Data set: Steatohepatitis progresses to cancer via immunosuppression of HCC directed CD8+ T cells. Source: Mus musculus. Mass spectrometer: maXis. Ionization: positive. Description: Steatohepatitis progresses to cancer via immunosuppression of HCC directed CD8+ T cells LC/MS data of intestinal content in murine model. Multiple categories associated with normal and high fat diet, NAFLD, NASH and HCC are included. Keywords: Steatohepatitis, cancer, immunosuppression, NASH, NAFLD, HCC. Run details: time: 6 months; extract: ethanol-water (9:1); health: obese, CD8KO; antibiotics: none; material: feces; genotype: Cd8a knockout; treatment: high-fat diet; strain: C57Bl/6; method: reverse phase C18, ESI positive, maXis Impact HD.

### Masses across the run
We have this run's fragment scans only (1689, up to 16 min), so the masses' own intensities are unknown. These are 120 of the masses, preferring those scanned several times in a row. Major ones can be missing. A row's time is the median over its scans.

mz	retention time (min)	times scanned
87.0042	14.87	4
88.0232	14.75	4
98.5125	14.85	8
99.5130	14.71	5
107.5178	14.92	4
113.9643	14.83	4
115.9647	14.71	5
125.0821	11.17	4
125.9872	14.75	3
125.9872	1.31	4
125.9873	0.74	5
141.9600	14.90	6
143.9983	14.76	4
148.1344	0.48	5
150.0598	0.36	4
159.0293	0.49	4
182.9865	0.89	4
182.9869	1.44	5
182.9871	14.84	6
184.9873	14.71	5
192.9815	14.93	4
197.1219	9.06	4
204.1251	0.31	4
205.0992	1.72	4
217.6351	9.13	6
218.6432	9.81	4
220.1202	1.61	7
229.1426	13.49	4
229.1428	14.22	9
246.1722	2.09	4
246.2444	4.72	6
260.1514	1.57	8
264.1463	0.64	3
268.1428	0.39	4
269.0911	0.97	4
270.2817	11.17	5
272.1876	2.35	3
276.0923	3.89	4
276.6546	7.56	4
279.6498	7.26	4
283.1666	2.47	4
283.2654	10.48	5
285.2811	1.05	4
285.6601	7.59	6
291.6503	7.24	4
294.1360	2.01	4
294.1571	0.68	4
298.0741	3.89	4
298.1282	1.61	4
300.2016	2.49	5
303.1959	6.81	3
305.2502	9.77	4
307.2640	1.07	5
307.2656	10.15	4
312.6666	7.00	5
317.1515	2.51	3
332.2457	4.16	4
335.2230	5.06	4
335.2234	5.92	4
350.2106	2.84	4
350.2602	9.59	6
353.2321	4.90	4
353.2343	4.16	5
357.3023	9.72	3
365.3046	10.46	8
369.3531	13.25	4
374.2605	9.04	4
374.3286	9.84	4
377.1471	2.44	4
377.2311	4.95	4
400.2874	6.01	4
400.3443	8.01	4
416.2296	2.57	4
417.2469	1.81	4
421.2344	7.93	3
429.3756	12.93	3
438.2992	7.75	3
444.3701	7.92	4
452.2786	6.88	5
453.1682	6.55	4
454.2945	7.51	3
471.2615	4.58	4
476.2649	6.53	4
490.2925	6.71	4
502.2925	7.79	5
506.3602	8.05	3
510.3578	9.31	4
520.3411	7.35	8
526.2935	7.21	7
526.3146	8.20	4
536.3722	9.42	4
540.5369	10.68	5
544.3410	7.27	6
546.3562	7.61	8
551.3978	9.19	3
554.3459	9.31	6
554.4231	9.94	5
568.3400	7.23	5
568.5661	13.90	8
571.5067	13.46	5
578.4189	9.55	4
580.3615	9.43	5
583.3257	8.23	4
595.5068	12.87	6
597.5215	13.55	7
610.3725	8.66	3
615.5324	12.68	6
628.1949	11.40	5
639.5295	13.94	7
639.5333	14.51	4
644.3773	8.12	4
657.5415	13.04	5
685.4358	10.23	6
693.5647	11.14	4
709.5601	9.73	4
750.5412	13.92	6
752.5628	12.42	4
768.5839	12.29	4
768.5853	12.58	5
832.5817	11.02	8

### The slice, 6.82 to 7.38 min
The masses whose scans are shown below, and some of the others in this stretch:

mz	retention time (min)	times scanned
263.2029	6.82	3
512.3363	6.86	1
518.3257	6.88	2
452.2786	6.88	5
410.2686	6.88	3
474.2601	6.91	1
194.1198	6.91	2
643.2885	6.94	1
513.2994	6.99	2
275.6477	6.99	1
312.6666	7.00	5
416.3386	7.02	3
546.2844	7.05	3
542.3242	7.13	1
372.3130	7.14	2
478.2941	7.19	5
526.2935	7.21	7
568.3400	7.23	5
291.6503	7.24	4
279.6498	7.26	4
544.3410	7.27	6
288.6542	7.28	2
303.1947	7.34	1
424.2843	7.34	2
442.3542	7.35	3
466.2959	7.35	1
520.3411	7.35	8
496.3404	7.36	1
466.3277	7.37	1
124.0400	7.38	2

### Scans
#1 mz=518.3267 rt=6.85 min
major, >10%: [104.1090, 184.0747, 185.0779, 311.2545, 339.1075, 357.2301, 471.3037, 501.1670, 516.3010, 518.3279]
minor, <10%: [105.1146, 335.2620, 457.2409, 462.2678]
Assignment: Peaks explained: 462.2678 C22H41NO7P+, 335.2620 C21H35O3+, 184.0747 C5H15NO4P+, 104.1090 C5H14NO+. A weak lead: LPC 18:3, C26H48NO7P, [M+H]+. (p = 0.56)

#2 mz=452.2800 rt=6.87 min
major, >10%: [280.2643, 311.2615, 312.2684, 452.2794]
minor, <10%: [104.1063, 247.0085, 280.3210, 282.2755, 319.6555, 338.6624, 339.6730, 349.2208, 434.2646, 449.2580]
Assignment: Tentative composition C21H43NO7P+. (p = 0.74)

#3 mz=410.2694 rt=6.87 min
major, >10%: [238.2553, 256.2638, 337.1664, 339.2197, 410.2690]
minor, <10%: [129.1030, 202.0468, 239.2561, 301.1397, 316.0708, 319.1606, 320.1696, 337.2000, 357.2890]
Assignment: Probably LPE O-14:1, C19H40NO6P, as [M+H]+. This scan alone may not settle the call. (p = 0.79)

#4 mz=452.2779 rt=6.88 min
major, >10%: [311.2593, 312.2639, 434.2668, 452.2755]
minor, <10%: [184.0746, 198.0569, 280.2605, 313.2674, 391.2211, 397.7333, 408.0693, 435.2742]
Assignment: Fragments: 434.2668 C21H41NO6P+, 311.2593 C19H35O3+. Lipid: LPE 16:1 (C21H42NO7P, [M+H]+).

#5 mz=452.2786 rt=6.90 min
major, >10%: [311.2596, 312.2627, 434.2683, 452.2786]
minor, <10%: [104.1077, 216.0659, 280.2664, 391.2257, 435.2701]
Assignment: Fragments are those of a lysophosphatidylethanolamine. Mass fits LPE 16:1, C21H42NO7P, as [M+H]+. The chain is known only by its carbons and double bonds.

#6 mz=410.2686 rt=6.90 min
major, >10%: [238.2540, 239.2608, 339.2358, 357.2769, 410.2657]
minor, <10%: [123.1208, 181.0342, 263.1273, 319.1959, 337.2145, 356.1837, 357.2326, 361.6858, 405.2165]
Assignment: Composition C19H41NO6P+; not identified further. This scan alone may not settle the call.

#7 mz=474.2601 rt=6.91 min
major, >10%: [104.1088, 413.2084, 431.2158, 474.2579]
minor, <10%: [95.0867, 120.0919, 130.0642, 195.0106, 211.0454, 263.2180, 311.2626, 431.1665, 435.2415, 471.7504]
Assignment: Appears at about the same time as scan 4, and together they fit one molecule, C21H42NO7P, as [M+H]+ there and [M+Na]+ here. A weak lead: LPE 16:1, C21H42NO7P, [M+Na]+. (p = 0.58)

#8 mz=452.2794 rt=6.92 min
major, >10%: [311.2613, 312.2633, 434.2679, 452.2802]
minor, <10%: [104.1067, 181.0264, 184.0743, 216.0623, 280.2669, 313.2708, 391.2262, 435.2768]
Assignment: Fragment formulas: 434.2679 C21H41NO6P+, 311.2613 C19H35O3+. Composition C21H43NO7P+; not identified further. (p = 1.00)

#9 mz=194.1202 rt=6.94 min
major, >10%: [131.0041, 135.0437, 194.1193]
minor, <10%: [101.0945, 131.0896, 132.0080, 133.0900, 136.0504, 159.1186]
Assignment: Tentative composition C11H16NO2+. This scan alone may not settle the call.

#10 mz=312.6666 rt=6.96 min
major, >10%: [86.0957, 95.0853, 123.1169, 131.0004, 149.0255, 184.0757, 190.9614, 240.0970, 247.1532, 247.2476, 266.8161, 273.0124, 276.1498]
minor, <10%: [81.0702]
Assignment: Low-mass fragments fit 86.0957 C5H12N+.

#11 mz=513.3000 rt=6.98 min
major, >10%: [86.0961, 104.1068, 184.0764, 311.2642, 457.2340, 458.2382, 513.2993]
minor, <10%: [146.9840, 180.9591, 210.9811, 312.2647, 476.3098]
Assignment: Low-mass fragments fit 104.1068 C5H14NO+, 86.0961 C5H12N+. Commonly read as 104.1068 (choline), though other structures fit.

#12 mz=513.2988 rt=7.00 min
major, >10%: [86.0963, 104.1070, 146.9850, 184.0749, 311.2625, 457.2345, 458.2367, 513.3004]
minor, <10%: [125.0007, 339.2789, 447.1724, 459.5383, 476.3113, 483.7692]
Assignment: Neutral losses: C4H8 to 457.2345. Low-mass fragments fit 104.1070 C5H14NO+, 86.0963 C5H12N+. Commonly read as 104.1070 (choline), though other structures fit.

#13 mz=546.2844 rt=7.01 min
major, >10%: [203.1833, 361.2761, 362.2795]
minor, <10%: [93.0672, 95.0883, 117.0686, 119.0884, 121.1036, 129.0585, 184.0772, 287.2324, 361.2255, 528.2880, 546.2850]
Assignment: Assigned product ions: 361.2761 C23H37O3+, 184.0772 C12H10NO+, 121.1036 C9H13+. Tentative composition C26H45NO9P+. (p = 0.79)

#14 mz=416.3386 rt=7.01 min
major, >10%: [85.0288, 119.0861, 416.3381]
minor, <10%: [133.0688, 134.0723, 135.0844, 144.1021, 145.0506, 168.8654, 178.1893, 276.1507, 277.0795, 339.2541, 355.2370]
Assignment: Peaks explained: 119.0861 C9H11+, 85.0288 C4H5O2+. Level 3: CAR 16:0;O | C23H45NO5 | [M+H]+. Only the carbons, unsaturation and extra oxygens of the chain are known.

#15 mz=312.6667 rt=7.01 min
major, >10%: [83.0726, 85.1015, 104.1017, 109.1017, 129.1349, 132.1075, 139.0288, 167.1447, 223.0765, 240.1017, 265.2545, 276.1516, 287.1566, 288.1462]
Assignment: Low-mass fragments fit 85.1015 C6H13+.

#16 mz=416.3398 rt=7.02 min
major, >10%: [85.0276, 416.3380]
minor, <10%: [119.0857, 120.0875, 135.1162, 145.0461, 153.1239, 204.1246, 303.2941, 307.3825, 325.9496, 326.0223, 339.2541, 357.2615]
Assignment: Tentative composition C23H46NO5+. This scan alone may not settle the call. (p = 0.72)

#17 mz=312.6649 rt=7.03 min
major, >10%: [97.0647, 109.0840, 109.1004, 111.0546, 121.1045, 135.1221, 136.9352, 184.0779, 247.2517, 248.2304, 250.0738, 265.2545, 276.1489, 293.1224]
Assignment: No annotation.

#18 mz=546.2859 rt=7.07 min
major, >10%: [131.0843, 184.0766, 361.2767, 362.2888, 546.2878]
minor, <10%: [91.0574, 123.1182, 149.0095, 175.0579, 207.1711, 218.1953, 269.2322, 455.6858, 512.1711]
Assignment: A weak lead: LPS 20:4, C26H44NO9P, [M+H]+. (p = 0.56)

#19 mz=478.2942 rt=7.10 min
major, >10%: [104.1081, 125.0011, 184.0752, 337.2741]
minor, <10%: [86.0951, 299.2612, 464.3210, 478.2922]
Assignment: Peaks explained: 337.2741 C21H37O3+, 104.1081 C5H14NO+. Composition C23H45NO7P+; not identified further. (p = 1.00)

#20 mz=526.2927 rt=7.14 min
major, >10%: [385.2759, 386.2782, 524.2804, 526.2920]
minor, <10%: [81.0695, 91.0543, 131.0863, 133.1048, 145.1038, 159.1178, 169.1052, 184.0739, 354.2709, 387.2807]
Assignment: Fragments: 184.0739 C5H15NO4P+, 159.1178 C12H15+, 131.0863 C10H11+, 91.0543 C7H7+. Composition C27H45NO7P+; not identified further. (p = 0.99)

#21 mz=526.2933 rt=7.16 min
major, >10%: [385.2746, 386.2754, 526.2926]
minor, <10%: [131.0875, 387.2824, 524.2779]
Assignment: lysophosphatidylethanolamine; LPE 22:6; C27H44NO7P; [M+H]+. The chain is known only by its carbons and double bonds.

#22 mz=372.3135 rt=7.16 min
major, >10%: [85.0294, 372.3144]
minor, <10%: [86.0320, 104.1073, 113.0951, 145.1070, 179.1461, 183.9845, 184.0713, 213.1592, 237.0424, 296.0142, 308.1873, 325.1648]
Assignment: Tentative composition C21H42NO4+. (p = 0.57)

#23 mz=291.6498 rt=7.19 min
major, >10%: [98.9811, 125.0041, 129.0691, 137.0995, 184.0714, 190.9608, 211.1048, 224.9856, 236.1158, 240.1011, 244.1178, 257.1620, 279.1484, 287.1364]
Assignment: No confident match or formula.

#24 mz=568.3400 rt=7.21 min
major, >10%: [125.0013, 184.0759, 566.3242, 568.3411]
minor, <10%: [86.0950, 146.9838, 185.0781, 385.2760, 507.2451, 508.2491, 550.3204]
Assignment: Fragment formulas: 146.9838 C4H4O4P+, 125.0013 C2H6O4P+. Composition C30H51NO7P+; not identified further. (p = 0.99)

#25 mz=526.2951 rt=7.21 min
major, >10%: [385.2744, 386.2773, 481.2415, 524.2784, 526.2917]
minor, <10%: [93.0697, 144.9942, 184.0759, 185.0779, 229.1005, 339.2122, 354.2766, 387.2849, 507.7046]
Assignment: Fragment formulas: 481.2415 C25H38O7P+, 339.2122 C19H32O3P+, 93.0697 C7H9+. Tentative composition C27H45NO7P+.

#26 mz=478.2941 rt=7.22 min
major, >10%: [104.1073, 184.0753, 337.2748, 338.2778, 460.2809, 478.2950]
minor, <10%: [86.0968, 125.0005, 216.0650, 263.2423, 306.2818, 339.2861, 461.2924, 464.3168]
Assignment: Fragments: 460.2809 C23H43NO6P+, 337.2748 C21H37O3+, 306.2818 C20H36NO+, 125.0005 C2H6O4P+, 104.1073 C5H14NO+, 86.0968 C5H12N+. Composition C23H45NO7P+; not identified further. (p = 1.00)

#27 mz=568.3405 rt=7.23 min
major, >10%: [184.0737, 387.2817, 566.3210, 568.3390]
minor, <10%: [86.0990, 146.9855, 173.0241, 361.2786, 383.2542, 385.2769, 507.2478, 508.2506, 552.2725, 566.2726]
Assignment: Tentative composition C30H51NO7P+. (p = 0.63)

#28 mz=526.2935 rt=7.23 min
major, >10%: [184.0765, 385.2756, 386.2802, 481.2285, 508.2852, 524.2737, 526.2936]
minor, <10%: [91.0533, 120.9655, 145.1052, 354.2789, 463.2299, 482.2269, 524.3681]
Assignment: Fragment formulas: 508.2852 C27H43NO6P+, 463.2299 C25H36O6P+, 91.0533 C7H7+. Composition C27H45NO7P+; not identified further. (p = 0.96)

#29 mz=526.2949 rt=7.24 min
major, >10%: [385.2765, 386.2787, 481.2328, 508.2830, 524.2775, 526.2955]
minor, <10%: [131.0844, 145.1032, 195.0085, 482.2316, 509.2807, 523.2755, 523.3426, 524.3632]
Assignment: Level 3: LPE 22:6 | C27H44NO7P | [M+H]+. The chain is known only by its carbons and double bonds.

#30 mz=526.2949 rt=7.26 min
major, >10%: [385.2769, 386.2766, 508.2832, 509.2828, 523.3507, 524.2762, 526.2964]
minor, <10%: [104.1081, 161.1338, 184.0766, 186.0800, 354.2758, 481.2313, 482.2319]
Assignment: Peaks explained: 508.2832 C27H43NO6P+, 184.0766 C12H10NO+. Composition C27H45NO7P+; not identified further. (p = 1.00)

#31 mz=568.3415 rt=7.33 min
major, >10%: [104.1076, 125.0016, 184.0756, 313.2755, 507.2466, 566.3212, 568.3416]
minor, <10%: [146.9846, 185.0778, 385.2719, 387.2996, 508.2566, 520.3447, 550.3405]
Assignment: Fragments: 313.2755 C19H37O3+, 146.9846 C4H4O4P+, 125.0016 C2H6O4P+, 104.1076 C5H14NO+. Probably LPC 22:6, C30H50NO7P, as [M+H]+. (p = 0.83)

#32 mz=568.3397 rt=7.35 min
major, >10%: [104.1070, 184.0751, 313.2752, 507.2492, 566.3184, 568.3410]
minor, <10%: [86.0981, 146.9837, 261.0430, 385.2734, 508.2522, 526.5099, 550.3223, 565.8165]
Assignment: Peaks explained: 313.2752 C19H37O3+, 146.9837 C4H4O4P+, 104.1070 C5H14NO+. Probably LPC 22:6, C30H50NO7P, as [M+H]+. (p = 0.80)

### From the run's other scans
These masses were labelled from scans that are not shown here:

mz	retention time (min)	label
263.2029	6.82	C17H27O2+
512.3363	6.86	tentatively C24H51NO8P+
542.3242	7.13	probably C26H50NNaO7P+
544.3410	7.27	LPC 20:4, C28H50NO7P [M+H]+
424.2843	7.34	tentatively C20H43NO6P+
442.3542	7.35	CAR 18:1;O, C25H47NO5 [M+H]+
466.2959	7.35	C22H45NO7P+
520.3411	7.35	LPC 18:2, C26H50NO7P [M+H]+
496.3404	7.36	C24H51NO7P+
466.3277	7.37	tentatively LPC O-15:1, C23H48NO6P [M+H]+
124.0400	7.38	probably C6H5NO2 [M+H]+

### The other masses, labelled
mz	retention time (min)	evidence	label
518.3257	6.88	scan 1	tentatively LPC 18:3, C26H48NO7P [M+H]+
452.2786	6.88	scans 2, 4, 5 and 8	LPE 16:1, C21H42NO7P [M+H]+
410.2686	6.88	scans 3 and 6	likely LPE O-14:1, C19H40NO6P [M+H]+
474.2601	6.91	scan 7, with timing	probably [M+Na]+ of the molecule that gives 452.2786 (LPE 16:1)
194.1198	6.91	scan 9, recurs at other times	tentatively C11H16NO2+ (perhaps background, or a peak's tail)
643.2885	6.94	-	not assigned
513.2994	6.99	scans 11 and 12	not assigned
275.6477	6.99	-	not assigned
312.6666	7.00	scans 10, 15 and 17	not assigned
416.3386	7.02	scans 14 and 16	CAR 16:0;O, C23H45NO5 [M+H]+
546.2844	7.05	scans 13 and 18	tentatively LPS 20:4, C26H44NO9P [M+H]+
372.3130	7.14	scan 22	tentatively C21H42NO4+
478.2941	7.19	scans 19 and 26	C23H45NO7P+
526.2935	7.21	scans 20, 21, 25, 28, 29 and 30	LPE 22:6, C27H44NO7P [M+H]+
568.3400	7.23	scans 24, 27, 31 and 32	likely LPC 22:6, C30H50NO7P [M+H]+
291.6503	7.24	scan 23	not assigned
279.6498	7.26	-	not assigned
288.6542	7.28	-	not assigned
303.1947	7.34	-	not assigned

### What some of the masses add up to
- At 6.88 min, 2 masses probably come from one molecule, LPE 16:1 (C21H42NO7P): 452.2786 [M+H]+ and 474.2601 [M+Na]+.